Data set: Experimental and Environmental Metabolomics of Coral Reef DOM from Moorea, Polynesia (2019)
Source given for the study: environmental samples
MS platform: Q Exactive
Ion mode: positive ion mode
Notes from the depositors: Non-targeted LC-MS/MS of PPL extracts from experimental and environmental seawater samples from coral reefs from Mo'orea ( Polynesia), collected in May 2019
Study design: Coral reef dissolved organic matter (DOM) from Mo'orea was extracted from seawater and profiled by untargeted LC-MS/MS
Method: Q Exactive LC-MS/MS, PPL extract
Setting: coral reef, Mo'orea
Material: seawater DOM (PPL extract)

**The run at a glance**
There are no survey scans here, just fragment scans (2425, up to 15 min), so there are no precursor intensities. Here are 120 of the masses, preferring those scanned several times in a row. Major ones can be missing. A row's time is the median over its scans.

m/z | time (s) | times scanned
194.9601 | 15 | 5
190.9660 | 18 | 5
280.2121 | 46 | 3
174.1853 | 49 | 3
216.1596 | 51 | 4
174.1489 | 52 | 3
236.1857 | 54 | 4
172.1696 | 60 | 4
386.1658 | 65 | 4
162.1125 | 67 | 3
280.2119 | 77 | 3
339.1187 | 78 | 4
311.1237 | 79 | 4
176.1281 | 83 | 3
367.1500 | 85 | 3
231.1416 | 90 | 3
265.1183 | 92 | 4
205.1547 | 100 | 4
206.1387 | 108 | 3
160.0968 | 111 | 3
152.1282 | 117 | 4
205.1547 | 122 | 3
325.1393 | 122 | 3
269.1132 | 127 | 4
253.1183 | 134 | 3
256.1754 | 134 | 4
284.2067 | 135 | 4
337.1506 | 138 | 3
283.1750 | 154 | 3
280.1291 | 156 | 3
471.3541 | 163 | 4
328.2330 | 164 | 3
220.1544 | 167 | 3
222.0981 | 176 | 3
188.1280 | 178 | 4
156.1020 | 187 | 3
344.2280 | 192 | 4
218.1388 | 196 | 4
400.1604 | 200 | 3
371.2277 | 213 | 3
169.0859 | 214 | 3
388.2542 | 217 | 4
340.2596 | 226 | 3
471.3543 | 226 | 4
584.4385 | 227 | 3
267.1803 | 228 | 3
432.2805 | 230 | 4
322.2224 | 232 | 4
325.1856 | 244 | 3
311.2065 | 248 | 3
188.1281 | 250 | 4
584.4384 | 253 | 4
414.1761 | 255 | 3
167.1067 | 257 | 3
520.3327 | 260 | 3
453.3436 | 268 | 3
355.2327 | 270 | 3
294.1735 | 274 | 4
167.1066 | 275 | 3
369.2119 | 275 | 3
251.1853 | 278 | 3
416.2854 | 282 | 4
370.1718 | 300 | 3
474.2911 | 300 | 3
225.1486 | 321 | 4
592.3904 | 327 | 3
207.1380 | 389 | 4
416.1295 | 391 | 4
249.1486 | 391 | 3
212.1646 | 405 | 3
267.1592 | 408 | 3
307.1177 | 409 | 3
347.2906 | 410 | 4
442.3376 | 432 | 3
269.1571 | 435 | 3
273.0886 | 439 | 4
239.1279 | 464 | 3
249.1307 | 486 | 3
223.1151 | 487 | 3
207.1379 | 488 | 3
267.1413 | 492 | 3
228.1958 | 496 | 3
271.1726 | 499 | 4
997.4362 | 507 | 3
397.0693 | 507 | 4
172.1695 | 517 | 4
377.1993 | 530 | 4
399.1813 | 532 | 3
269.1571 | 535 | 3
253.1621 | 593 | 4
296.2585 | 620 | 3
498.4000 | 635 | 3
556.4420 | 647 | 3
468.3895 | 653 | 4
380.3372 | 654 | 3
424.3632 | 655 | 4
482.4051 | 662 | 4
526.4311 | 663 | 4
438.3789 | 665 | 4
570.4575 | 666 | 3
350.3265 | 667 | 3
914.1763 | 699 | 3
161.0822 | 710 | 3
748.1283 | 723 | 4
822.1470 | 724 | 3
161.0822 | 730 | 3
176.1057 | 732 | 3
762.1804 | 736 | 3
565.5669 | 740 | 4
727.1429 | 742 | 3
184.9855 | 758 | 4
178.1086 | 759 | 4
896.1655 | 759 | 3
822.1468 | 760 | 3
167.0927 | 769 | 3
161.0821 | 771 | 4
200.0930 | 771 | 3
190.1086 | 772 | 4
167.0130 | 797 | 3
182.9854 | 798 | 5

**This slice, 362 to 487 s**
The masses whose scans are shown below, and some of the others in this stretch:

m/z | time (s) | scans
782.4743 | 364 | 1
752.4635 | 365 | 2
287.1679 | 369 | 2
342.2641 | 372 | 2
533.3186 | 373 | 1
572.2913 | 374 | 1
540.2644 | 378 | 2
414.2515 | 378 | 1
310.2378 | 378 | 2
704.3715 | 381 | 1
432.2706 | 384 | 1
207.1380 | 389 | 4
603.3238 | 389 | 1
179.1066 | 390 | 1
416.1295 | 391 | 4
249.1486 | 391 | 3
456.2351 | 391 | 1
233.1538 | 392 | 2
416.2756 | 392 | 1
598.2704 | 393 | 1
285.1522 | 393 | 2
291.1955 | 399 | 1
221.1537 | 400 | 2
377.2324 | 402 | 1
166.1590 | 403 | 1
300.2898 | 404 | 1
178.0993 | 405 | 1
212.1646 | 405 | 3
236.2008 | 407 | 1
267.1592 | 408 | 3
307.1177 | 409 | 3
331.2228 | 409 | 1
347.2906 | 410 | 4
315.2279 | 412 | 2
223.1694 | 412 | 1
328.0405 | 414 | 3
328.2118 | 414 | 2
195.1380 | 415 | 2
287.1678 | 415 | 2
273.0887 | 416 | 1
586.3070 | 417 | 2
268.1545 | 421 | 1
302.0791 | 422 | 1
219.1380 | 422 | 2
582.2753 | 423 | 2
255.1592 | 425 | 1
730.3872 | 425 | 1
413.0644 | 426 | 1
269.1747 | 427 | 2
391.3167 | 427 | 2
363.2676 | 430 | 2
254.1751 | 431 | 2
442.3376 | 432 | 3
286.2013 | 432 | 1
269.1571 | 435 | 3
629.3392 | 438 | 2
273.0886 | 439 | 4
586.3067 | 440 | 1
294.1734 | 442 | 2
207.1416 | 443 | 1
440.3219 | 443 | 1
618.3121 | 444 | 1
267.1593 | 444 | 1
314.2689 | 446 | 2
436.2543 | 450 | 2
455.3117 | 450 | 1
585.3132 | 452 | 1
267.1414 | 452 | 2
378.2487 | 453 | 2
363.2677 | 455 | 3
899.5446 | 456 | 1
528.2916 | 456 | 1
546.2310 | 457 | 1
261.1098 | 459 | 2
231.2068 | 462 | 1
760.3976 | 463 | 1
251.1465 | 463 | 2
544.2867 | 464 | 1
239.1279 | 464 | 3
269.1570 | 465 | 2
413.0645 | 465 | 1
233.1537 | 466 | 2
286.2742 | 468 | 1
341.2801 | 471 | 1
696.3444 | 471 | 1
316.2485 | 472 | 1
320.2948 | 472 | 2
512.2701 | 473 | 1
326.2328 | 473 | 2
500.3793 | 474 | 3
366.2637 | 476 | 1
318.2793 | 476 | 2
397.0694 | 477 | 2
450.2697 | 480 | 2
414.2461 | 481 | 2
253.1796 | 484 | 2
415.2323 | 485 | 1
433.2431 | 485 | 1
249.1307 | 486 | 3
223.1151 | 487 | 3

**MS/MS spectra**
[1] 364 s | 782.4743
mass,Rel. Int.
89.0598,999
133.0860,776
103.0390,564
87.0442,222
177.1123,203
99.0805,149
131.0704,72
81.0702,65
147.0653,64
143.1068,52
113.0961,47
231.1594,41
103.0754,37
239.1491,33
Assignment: Ion C34H72NO18+, likely [M+NH4]+ of C34H68O18; structure open. (p = 0.96).
Assigned peaks:
  231.1594 C12H23O4+
  177.1123 C8H17O4+
  147.0653 C6H11O4+
  143.1068 C8H15O2+
  133.0860 C6H13O3+
  131.0704 C6H11O3+
  113.0961 C7H13O+
  103.0390 C4H7O3+
  99.0805 C6H11O+
  89.0598 C4H9O2+
  87.0442 C4H7O2+
  81.0702 C6H9+

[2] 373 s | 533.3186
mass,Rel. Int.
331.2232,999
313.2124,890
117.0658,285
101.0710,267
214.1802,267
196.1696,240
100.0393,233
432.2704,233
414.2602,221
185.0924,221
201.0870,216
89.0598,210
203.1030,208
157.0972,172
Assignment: Low-mass fragments fit 157.0972 C7H13N2O2+, 117.0658 C4H9N2O2+, 101.0710 C4H9N2O+, 100.0393 C4H6NO2+, 89.0598 C4H9O2+. Commonly read as 89.0598 (polyethylene glycol unit), though other structures fit. Formula candidates: C24H45N4O9+ 0.23.

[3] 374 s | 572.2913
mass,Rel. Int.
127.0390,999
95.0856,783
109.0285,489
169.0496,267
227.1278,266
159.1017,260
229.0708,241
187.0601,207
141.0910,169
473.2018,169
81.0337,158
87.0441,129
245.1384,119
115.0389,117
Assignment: Ion formula probably C24H46NO14+. (p = 0.57).
Assigned peaks:
  473.2018 C22H33O11+
  245.1384 C12H21O5+
  229.0708 C10H13O6+
  227.1278 C12H19O4+
  187.0601 C8H11O5+
  169.0496 C8H9O4+
  159.1017 C8H15O3+
  141.0910 C8H13O2+
  127.0390 C6H7O3+
  115.0389 C5H7O3+
  109.0285 C6H5O2+
  95.0856 C7H11+
  87.0441 C4H7O2+
  81.0337 C5H5O+

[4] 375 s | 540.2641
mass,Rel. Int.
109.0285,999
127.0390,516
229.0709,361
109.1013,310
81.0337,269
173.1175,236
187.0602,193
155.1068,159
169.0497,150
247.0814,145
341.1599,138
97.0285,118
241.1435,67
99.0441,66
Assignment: Ion C23H42NO13+, likely [M+NH4]+ of C23H38O13; structure open. (p = 1.00).
Assigned peaks:
  247.0814 C10H15O7+
  241.1435 C13H21O4+
  229.0709 C10H13O6+
  187.0602 C8H11O5+
  173.1175 C9H17O3+
  169.0497 C8H9O4+
  155.1068 C9H15O2+
  127.0390 C6H7O3+
  109.1013 C8H13+
  109.0285 C6H5O2+
  99.0441 C5H7O2+
  97.0285 C5H5O2+
  81.0337 C5H5O+

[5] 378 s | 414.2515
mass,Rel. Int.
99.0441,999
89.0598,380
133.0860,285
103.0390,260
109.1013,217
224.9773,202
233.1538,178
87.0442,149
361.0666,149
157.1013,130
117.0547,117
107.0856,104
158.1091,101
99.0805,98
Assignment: Low-mass fragments fit 157.1013 C12H13+, 133.0860 C6H13O3+, 117.0547 C5H9O3+, 109.1013 C8H13+, 107.0856 C8H11+, 103.0390 C4H7O3+, 99.0805 C6H11O+, 99.0441 C5H7O2+, 89.0598 C4H9O2+, 87.0442 C4H7O2+. Commonly read as 133.0860 (polyethylene glycol unit), 89.0598 (polyethylene glycol unit), though other structures fit. Formula candidates: C20H37N3O4P+ 0.11.

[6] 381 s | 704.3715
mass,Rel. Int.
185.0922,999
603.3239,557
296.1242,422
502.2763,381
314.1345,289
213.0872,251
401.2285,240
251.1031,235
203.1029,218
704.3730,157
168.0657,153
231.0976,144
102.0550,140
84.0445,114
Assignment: Low-mass fragments fit 168.0657 C8H10NO3+, 102.0550 C4H8NO2+, 84.0445 C4H6NO+.

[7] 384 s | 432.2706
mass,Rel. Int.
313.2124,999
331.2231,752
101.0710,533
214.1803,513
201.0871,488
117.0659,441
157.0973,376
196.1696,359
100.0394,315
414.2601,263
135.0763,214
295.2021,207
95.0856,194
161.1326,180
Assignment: Ion formula C20H38N3O7+; adduct and structure open. (p = 0.91).
Assigned peaks:
  414.2601 C20H36N3O6+
  331.2231 C16H31N2O5+
  313.2124 C16H29N2O4+
  295.2021 C16H27N2O3+
  214.1803 C12H24NO2+
  201.0871 C8H13N2O4+
  196.1696 C12H22NO+
  161.1326 C12H17+
  157.0973 C7H13N2O2+
  135.0763 C4H11N2O3+
  117.0659 C4H9N2O2+
  101.0710 C4H9N2O+
  100.0394 C4H6NO2+
  95.0856 C7H11+

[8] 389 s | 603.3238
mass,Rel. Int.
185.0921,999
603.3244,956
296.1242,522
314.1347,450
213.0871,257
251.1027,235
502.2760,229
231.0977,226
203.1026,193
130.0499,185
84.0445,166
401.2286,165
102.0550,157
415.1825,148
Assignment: Low-mass fragments fit 130.0499 C5H8NO3+, 102.0550 C4H8NO2+, 84.0445 C4H6NO+. Commonly read as 84.0445 (glutamate or glutamine fragment), though other structures fit. Formula candidates: C27H47N4O11+ 0.34.

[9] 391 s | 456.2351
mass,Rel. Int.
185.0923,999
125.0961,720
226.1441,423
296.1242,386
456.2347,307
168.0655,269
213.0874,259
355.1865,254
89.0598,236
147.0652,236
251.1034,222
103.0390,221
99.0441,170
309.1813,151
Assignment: Low-mass fragments fit 168.0655 C8H10NO3+, 147.0652 C6H11O4+, 125.0961 C8H13O+, 103.0390 C4H7O3+, 99.0441 C5H7O2+, 89.0598 C4H9O2+. Commonly read as 89.0598 (polyethylene glycol unit), though other structures fit.

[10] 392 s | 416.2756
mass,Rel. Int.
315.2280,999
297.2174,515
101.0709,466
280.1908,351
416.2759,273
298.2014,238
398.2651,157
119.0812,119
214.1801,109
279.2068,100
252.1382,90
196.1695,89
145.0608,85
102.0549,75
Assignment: Ion C20H38N3O6+, likely [M+H]+ of C20H37N3O6; structure open. (p = 0.87).
Assigned peaks:
  416.2759 C20H38N3O6+ precursor
  398.2651 C20H36N3O5+
  315.2280 C16H31N2O4+
  298.2014 C16H28NO4+
  297.2174 C16H29N2O3+
  280.1908 C16H26NO3+
  279.2068 C16H27N2O2+
  214.1801 C12H24NO2+
  196.1695 C12H22NO+
  145.0608 C5H9N2O3+
  119.0812 C4H11N2O2+
  102.0549 C4H8NO2+
  101.0709 C4H9N2O+

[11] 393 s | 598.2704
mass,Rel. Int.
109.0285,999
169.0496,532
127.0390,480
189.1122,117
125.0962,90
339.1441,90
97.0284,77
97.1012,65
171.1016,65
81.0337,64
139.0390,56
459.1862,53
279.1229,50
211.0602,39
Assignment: Ion formula probably C25H44NO15+. (p = 0.75).
Ranked candidates:
  0.14 COC(=O)CCCOCCOCCOCCOC1OC(COC(C)=O)C(OC(C)=O)C(OC(C)=O)C1OC(C)=O as [M+NH4]+
  0.04 CC(=O)OCC1OC(OCCOCCOCCOCCOCC(O)CO)C(CC(N)=O)C(OC(C)=O)C1OC(C)=O as [M+H]+
  0.04 CC(=O)NC1C(OCCOCCOCCOCCOCC(O)CO)OC(COC(C)=O)C(OC(C)=O)C1OC(C)=O as [M+H]+
  0.78 not listed
Assigned peaks:
  279.1229 C15H19O5+
  189.1122 C9H17O4+
  171.1016 C9H15O3+
  169.0496 C8H9O4+
  139.0390 C7H7O3+
  127.0390 C6H7O3+
  125.0962 C8H13O+
  109.0285 C6H5O2+
  97.1012 C7H13+
  97.0284 C5H5O2+
  81.0337 C5H5O+

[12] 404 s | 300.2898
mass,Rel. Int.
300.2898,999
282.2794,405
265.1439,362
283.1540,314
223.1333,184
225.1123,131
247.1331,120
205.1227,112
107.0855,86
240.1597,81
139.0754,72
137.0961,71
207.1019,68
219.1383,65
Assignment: Ion formula C18H38NO2+; adduct and structure open. Possibly formed in the source.

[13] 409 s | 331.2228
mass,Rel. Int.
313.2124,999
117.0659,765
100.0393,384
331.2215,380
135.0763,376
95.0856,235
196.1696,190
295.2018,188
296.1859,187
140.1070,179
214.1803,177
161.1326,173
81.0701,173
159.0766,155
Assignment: Ion C16H31N2O5+, likely [M+H]+ of C16H30N2O5; structure open. (p = 0.90). Class: Carboxylic acids and derivatives.
Assigned peaks:
  331.2215 C16H31N2O5+ precursor
  313.2124 C16H29N2O4+
  296.1859 C16H26NO4+
  295.2018 C16H27N2O3+
  214.1803 C12H24NO2+
  196.1696 C12H22NO+
  161.1326 C12H17+
  159.0766 C6H11N2O3+
  140.1070 C8H14NO+
  135.0763 C4H11N2O3+
  117.0659 C4H9N2O2+
  100.0393 C4H6NO2+
  95.0856 C7H11+
  81.0701 C6H9+

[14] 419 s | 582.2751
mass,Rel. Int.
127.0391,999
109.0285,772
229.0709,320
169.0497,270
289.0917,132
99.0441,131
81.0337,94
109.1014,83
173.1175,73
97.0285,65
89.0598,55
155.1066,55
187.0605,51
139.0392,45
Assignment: Ion C25H44NO14+, likely [M+NH4]+ of C25H40O14; structure open. (p = 0.98).
Assigned peaks:
  289.0917 C12H17O8+
  229.0709 C10H13O6+
  187.0605 C8H11O5+
  173.1175 C9H17O3+
  169.0497 C8H9O4+
  155.1066 C9H15O2+
  139.0392 C7H7O3+
  127.0391 C6H7O3+
  109.1014 C8H13+
  109.0285 C6H5O2+
  99.0441 C5H7O2+
  97.0285 C5H5O2+
  89.0598 C4H9O2+
  81.0337 C5H5O+

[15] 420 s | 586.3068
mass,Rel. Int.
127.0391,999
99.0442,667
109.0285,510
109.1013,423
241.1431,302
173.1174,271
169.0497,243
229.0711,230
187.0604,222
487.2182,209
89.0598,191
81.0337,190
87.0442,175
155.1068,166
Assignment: Ion C25H48NO14+, likely [M+NH4]+ of C25H44O14; structure open. (p = 0.97).
Assigned peaks:
  487.2182 C23H35O11+
  241.1431 C13H21O4+
  229.0711 C10H13O6+
  187.0604 C8H11O5+
  173.1174 C9H17O3+
  169.0497 C8H9O4+
  155.1068 C9H15O2+
  127.0391 C6H7O3+
  109.1013 C8H13+
  109.0285 C6H5O2+
  99.0442 C5H7O2+
  89.0598 C4H9O2+
  87.0442 C4H7O2+
  81.0337 C5H5O+

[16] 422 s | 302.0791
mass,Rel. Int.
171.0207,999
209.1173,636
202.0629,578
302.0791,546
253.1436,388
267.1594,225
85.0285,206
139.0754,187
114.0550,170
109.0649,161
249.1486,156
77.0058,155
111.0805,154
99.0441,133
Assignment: Formula candidates: C12H17NO6P+ 0.70; C13H17ClNO5+ 0.25. Top candidate: [M+H]+ of C12H16NO6P. If C12H17NO6P+: fragment formulas: 209.1173 C12H17O3+, 202.0629 C8H13NO3P+, 171.0207 C7H8O3P+, 139.0754 C8H11O2+, 114.0550 C5H8NO2+, 111.0805 C7H11O+, 109.0649 C7H9O+, 99.0441 C5H7O2+, 85.0285 C4H5O2+.

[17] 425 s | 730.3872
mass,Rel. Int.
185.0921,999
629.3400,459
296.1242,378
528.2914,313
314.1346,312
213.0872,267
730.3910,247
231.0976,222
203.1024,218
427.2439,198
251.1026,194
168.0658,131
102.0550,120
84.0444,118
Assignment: Low-mass fragments fit 168.0658 C8H10NO3+, 102.0550 C4H8NO2+, 84.0444 C4H6NO+.

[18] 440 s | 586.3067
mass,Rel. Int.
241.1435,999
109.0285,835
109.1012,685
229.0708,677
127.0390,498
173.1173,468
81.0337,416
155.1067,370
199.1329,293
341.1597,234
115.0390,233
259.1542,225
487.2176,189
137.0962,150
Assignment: Ion C25H48NO14+, likely [M+NH4]+ of C25H44O14; structure open. (p = 0.97).
Assigned peaks:
  487.2176 C23H35O11+
  259.1542 C13H23O5+
  241.1435 C13H21O4+
  229.0708 C10H13O6+
  199.1329 C11H19O3+
  173.1173 C9H17O3+
  155.1067 C9H15O2+
  137.0962 C9H13O+
  127.0390 C6H7O3+
  115.0390 C5H7O3+
  109.1012 C8H13+
  109.0285 C6H5O2+
  81.0337 C5H5O+

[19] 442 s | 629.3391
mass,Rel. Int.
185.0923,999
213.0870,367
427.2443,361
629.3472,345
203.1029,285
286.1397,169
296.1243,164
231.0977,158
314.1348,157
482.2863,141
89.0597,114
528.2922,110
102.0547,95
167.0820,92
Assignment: Formula candidates: C29H49N4O11+ 0.61. Top candidate: [M+H]+ of C29H48N4O11. If C29H49N4O11+: peaks explained: 528.2922 C25H42N3O9+, 482.2863 C24H40N3O7+, 427.2443 C21H35N2O7+, 314.1348 C13H20N3O6+, 296.1243 C13H18N3O5+, 286.1397 C12H20N3O5+, 231.0977 C9H15N2O5+, 213.0870 C9H13N2O4+, 203.1029 C8H15N2O4+, 185.0923 C8H13N2O3+, 167.0820 C8H11N2O2+, 102.0547 C4H8NO2+, 89.0597 C4H9O2+.

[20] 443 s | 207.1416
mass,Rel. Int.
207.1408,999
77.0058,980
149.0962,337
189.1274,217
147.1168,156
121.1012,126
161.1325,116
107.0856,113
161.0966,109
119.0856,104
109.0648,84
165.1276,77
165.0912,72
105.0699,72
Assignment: Ion formula C10H23O2S+; adduct and structure open. Another ion of the same compound would help confirm this. (p = 0.96).
Assigned peaks:
  207.1408 C10H23O2S+ precursor
  121.1012 C9H13+
  107.0856 C8H11+
  77.0058 C2H5OS+

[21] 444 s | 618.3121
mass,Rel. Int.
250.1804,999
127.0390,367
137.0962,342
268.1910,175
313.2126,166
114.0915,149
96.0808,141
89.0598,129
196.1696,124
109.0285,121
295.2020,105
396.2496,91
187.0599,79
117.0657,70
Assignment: Ion formula probably C29H48NO13+. (p = 0.57).
Assigned peaks:
  268.1910 C15H26NO3+
  250.1804 C15H24NO2+
  196.1696 C12H22NO+
  187.0599 C8H11O5+
  137.0962 C9H13O+
  127.0390 C6H7O3+
  114.0915 C6H12NO+
  109.0285 C6H5O2+
  96.0808 C6H10N+
  89.0598 C4H9O2+

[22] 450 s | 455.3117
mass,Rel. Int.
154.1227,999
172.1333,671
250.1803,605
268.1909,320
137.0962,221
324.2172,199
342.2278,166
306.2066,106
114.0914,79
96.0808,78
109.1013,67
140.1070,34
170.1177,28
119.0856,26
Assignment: Ion formula C24H43N2O6+; adduct and structure open. (p = 0.91).
Assigned peaks:
  342.2278 C18H32NO5+
  324.2172 C18H30NO4+
  306.2066 C18H28NO3+
  268.1909 C15H26NO3+
  250.1803 C15H24NO2+
  172.1333 C9H18NO2+
  154.1227 C9H16NO+
  137.0962 C9H13O+
  114.0914 C6H12NO+
  109.1013 C8H13+
  96.0808 C6H10N+

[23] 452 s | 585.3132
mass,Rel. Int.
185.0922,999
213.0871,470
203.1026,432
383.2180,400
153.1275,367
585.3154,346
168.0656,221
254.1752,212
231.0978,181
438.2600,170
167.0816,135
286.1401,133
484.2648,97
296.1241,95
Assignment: Ion formula probably C27H45N4O10+. (p = 0.69).
Ranked candidates for C27H44N4O10 [M+H]+:
  0.15 CCNC(=O)C(CCC(=O)O)NC(=O)CCC(NC(=O)C1CCC(CNC(=O)CC(C)CCC(=O)O)CC1)C(=O)O
  0.85 not listed
Assigned peaks:
  585.3154 C27H45N4O10+ precursor
  484.2648 C23H38N3O8+
  438.2600 C22H36N3O6+
  383.2180 C19H31N2O6+
  296.1241 C13H18N3O5+
  286.1401 C12H20N3O5+
  254.1752 C14H24NO3+
  231.0978 C9H15N2O5+
  213.0871 C9H13N2O4+
  203.1026 C8H15N2O4+
  185.0922 C8H13N2O3+
  168.0656 C8H10NO3+
  167.0816 C8H11N2O2+
  153.1275 C10H17O+

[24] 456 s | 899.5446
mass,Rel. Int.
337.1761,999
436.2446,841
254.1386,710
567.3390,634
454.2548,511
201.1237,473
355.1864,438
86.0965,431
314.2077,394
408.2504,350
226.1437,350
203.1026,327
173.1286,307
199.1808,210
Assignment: Low-mass fragments fit 173.1286 C8H17N2O2+, 86.0965 C5H12N+. Commonly read as 86.0965 (leucine or isoleucine immonium), though other structures fit.

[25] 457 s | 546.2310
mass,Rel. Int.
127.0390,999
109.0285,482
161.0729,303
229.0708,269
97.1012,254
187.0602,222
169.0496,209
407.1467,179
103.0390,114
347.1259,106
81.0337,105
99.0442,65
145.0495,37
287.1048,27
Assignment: Ion formula probably C26H37NNaO10+. Another ion of the same compound would help confirm this. (p = 0.67).
Assigned peaks:
  229.0708 C10H13O6+
  187.0602 C8H11O5+
  169.0496 C8H9O4+
  127.0390 C6H7O3+
  109.0285 C6H5O2+
  103.0390 C4H7O3+
  99.0442 C5H7O2+
  97.1012 C7H13+
  81.0337 C5H5O+

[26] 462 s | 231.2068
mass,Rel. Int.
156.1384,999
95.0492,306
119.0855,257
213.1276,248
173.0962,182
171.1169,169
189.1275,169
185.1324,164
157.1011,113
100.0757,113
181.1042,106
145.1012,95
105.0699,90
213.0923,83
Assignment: Ion C12H27N2O2+, likely [M+H]+ of C12H26N2O2; structure open. (p = 0.94).
Assigned peaks:
  156.1384 C9H18NO+
  119.0855 C9H11+
  105.0699 C8H9+
  100.0757 C5H10NO+
  95.0492 C6H7O+

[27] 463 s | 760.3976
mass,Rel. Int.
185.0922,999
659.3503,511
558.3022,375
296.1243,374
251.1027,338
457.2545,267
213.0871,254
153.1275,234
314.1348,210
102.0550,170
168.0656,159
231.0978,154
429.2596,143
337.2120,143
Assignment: Low-mass fragments fit 168.0656 C8H10NO3+, 153.1275 C10H17O+, 102.0550 C4H8NO2+.

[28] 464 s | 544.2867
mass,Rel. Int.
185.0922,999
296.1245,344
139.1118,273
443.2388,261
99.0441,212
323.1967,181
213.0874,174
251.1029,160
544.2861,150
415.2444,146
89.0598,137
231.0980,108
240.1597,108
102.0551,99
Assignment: Neutral losses: C5H7NO3 to 415.2444. Formula candidates: C25H42N3O10+ 0.58. Top candidate: [M+H]+ of C25H41N3O10. If C25H42N3O10+: fragment formulas: 443.2388 C21H35N2O8+, 415.2444 C20H35N2O7+, 323.1967 C17H27N2O4+, 296.1245 C13H18N3O5+, 251.1029 C12H15N2O4+, 240.1597 C13H22NO3+, 231.0980 C9H15N2O5+, 213.0874 C9H13N2O4+, 185.0922 C8H13N2O3+, 139.1118 C9H15O+, 102.0551 C4H8NO2+, 99.0441 C5H7O2+, 89.0598 C4H9O2+.

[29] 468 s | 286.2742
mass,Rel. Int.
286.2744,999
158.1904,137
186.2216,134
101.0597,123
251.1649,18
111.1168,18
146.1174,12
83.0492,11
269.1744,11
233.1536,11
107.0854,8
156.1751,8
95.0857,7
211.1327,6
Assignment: Ion C17H36NO2+, likely [M]+ of C17H36NO2; structure open. (p = 0.71).
Ranked candidates for C17H36NO2 [M]+:
  0.14 CCCCCCCCCC[N+](C)(C)CCCCC(=O)O (in silico)
  0.86 not listed
Assigned peaks:
  286.2744 C17H36NO2+ precursor
  186.2216 C12H28N+
  158.1904 C10H24N+
  156.1751 C10H22N+
  146.1174 C7H16NO2+
  111.1168 C8H15+
  107.0854 C8H11+
  101.0597 C5H9O2+
  95.0857 C7H11+
  83.0492 C5H7O+

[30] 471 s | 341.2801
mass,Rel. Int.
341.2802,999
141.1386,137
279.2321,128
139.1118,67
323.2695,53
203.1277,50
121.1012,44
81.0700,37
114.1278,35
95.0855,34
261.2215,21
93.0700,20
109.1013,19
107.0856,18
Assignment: C19H37N2O3+ fits the precursor's mass; [M+H]+ of C19H36N2O3. Structure not assigned.
Assigned peaks:
  341.2802 C19H37N2O3+ precursor
  323.2695 C19H35N2O2+
  279.2321 C18H31O2+
  261.2215 C18H29O+
  141.1386 C8H17N2+
  139.1118 C9H15O+
  121.1012 C9H13+
  114.1278 C7H16N+
  109.1013 C8H13+
  107.0856 C8H11+
  95.0855 C7H11+
  93.0700 C7H9+
  81.0700 C6H9+

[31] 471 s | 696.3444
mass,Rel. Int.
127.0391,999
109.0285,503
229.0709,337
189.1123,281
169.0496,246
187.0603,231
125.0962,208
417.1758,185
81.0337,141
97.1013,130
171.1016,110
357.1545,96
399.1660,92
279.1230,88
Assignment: Ion formula probably C31H54NO16+. (p = 0.57).
Assigned peaks:
  417.1758 C19H29O10+
  399.1660 C19H27O9+
  357.1545 C17H25O8+
  279.1230 C15H19O5+
  229.0709 C10H13O6+
  189.1123 C9H17O4+
  187.0603 C8H11O5+
  171.1016 C9H15O3+
  169.0496 C8H9O4+
  127.0391 C6H7O3+
  125.0962 C8H13O+
  109.0285 C6H5O2+
  97.1013 C7H13+
  81.0337 C5H5O+

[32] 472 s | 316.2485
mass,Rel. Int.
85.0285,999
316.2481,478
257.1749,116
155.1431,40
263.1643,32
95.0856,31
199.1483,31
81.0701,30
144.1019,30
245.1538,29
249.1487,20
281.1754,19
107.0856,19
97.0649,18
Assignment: Level 3: CAR 10:0 | C17H33NO4 | [M+H]+. The spectrum gives chain length, not branching or attachment site.
Assigned peaks:
  316.2481 C17H34NO4+ precursor
  257.1749 C14H25O4+
  155.1431 C10H19O+
  85.0285 C4H5O2+

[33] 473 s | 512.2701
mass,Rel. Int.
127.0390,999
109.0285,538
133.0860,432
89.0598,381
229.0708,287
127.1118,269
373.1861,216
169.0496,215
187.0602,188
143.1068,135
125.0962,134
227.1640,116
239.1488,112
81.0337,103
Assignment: Ion C22H42NO12+, likely [M+NH4]+ of C22H38O12; structure open. (p = 0.99). Class: Saccharolipids.
Ranked candidates for C22H38O12 [M+NH4]+:
  0.08 CCCCCCCC(=O)OC1C(O)C(COC(C)=O)OC(OCC(O)C(O)CO)C1OC(C)=O (in silico)
  0.04 CCCCCCCC(=O)OC1C(OCC(O)C(O)CO)OC(COC(C)=O)C(O)C1OC(C)=O (in silico)
  0.03 CCCCCCCC(=O)OC1C(O)C(OCC(O)C(O)CO)OC(COC(C)=O)C1OC(C)=O (in silico)
  0.85 not listed
Assigned peaks:
  239.1488 C10H23O6+
  229.0708 C10H13O6+
  227.1640 C13H23O3+
  187.0602 C8H11O5+
  169.0496 C8H9O4+
  143.1068 C8H15O2+
  133.0860 C6H13O3+
  127.1118 C8H15O+
  127.0390 C6H7O3+
  125.0962 C8H13O+
  109.0285 C6H5O2+
  89.0598 C4H9O2+
  81.0337 C5H5O+

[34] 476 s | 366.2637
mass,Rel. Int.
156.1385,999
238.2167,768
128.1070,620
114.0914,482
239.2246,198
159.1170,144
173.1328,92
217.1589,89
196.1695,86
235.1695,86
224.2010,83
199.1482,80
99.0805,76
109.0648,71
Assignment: Ion formula probably C21H36NO4+. (p = 0.84).
Assigned peaks:
  238.2167 C15H28NO+
  235.1695 C15H23O2+
  224.2010 C14H26NO+
  217.1589 C15H21O+
  199.1482 C15H19+
  196.1695 C12H22NO+
  173.1328 C13H17+
  159.1170 C12H15+
  156.1385 C9H18NO+
  128.1070 C7H14NO+
  114.0914 C6H12NO+
  109.0648 C7H9O+
  99.0805 C6H11O+

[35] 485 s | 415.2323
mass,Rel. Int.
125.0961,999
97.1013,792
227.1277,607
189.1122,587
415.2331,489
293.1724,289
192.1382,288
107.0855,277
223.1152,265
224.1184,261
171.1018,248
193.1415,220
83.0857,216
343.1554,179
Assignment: Ion C21H35O8+, likely [M+H]+ of C21H34O8; structure open. (p = 0.74).
Assigned peaks:
  415.2331 C21H35O8+ precursor
  227.1277 C12H19O4+
  189.1122 C9H17O4+
  171.1018 C9H15O3+
  125.0961 C8H13O+
  107.0855 C8H11+
  97.1013 C7H13+
  83.0857 C6H11+

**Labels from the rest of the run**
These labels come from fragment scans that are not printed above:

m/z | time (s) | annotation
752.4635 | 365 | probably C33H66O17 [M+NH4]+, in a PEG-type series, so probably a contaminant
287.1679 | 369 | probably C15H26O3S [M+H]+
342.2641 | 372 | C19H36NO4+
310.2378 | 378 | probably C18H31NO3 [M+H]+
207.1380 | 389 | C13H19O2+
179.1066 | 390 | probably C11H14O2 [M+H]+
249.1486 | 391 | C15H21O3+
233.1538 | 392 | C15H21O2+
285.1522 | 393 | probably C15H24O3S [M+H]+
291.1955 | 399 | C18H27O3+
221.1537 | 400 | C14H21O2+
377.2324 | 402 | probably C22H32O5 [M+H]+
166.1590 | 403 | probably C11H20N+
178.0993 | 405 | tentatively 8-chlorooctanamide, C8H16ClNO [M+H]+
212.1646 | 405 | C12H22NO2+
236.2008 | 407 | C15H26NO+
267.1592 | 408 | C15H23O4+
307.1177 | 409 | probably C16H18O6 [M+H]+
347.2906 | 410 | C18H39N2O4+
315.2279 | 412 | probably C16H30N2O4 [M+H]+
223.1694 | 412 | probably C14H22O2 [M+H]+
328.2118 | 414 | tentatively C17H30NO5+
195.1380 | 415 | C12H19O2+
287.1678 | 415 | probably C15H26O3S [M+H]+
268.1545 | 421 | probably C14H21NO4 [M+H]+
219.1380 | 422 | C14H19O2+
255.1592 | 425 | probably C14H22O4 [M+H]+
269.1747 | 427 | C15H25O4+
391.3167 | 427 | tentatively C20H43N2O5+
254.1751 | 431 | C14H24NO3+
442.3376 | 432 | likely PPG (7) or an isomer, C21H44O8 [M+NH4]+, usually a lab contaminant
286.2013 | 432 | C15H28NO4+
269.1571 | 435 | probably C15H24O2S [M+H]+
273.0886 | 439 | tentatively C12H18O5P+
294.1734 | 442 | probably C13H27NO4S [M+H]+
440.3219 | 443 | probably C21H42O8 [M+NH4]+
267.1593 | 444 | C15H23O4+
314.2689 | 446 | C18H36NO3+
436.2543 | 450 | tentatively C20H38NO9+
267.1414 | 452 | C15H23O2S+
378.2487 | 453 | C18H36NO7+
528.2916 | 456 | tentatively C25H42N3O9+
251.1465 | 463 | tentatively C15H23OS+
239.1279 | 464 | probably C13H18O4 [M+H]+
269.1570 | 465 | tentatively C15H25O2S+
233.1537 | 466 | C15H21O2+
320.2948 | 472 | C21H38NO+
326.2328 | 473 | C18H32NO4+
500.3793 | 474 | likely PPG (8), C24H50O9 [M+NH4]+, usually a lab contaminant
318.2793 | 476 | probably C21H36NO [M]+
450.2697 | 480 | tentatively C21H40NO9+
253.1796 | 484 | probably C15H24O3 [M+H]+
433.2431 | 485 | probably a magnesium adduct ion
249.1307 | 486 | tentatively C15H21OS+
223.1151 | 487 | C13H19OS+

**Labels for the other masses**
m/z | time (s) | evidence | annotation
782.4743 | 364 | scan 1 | probably C34H68O18 [M+NH4]+, in a PEG-type series, so probably a contaminant
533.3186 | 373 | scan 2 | unassigned
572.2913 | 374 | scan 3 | tentatively C24H46NO14+
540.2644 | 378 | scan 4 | probably C23H38O13 [M+NH4]+
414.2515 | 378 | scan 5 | unassigned
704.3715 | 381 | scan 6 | unassigned
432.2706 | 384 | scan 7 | C20H38N3O7+
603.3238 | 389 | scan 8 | unassigned
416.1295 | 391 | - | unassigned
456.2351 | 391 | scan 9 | unassigned
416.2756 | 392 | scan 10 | probably C20H37N3O6 [M+H]+
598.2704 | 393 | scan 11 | tentatively C25H44NO15+
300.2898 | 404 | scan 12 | probably C18H38NO2+
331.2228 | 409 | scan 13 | probably C16H30N2O5 [M+H]+
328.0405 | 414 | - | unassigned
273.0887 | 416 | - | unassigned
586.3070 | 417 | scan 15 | probably C25H44O14 [M+NH4]+
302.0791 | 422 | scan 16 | unassigned
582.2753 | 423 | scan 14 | probably C25H40O14 [M+NH4]+
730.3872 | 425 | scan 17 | unassigned
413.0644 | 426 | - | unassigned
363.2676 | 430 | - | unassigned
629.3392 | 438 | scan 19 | unassigned
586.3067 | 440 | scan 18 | probably C25H44O14 [M+NH4]+
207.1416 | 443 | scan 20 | probably C10H23O2S+
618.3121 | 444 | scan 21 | tentatively C29H48NO13+
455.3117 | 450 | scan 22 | C24H43N2O6+
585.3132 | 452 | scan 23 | tentatively C27H45N4O10+
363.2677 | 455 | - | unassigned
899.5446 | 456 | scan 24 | unassigned
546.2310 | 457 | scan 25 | tentatively C26H37NNaO10+
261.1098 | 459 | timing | probably [M+Na]+ of the molecule that gives 239.1279 (C13H18O4)
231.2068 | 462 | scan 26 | probably C12H26N2O2 [M+H]+
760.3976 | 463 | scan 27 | unassigned
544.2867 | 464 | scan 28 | unassigned
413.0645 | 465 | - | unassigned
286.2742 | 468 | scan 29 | probably C17H36NO2 [M]+
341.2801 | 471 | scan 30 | probably C19H36N2O3 [M+H]+
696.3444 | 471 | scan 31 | tentatively C31H54NO16+
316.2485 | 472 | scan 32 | CAR 10:0, C17H33NO4 [M+H]+
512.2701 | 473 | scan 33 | probably C22H38O12 [M+NH4]+
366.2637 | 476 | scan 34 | tentatively C21H36NO4+
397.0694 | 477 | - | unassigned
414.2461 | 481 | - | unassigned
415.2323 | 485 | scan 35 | probably C21H34O8 [M+H]+

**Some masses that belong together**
- At 464 s, 2 masses probably come from one molecule, C13H18O4: 239.1279 [M+H]+ and 261.1098 [M+Na]+.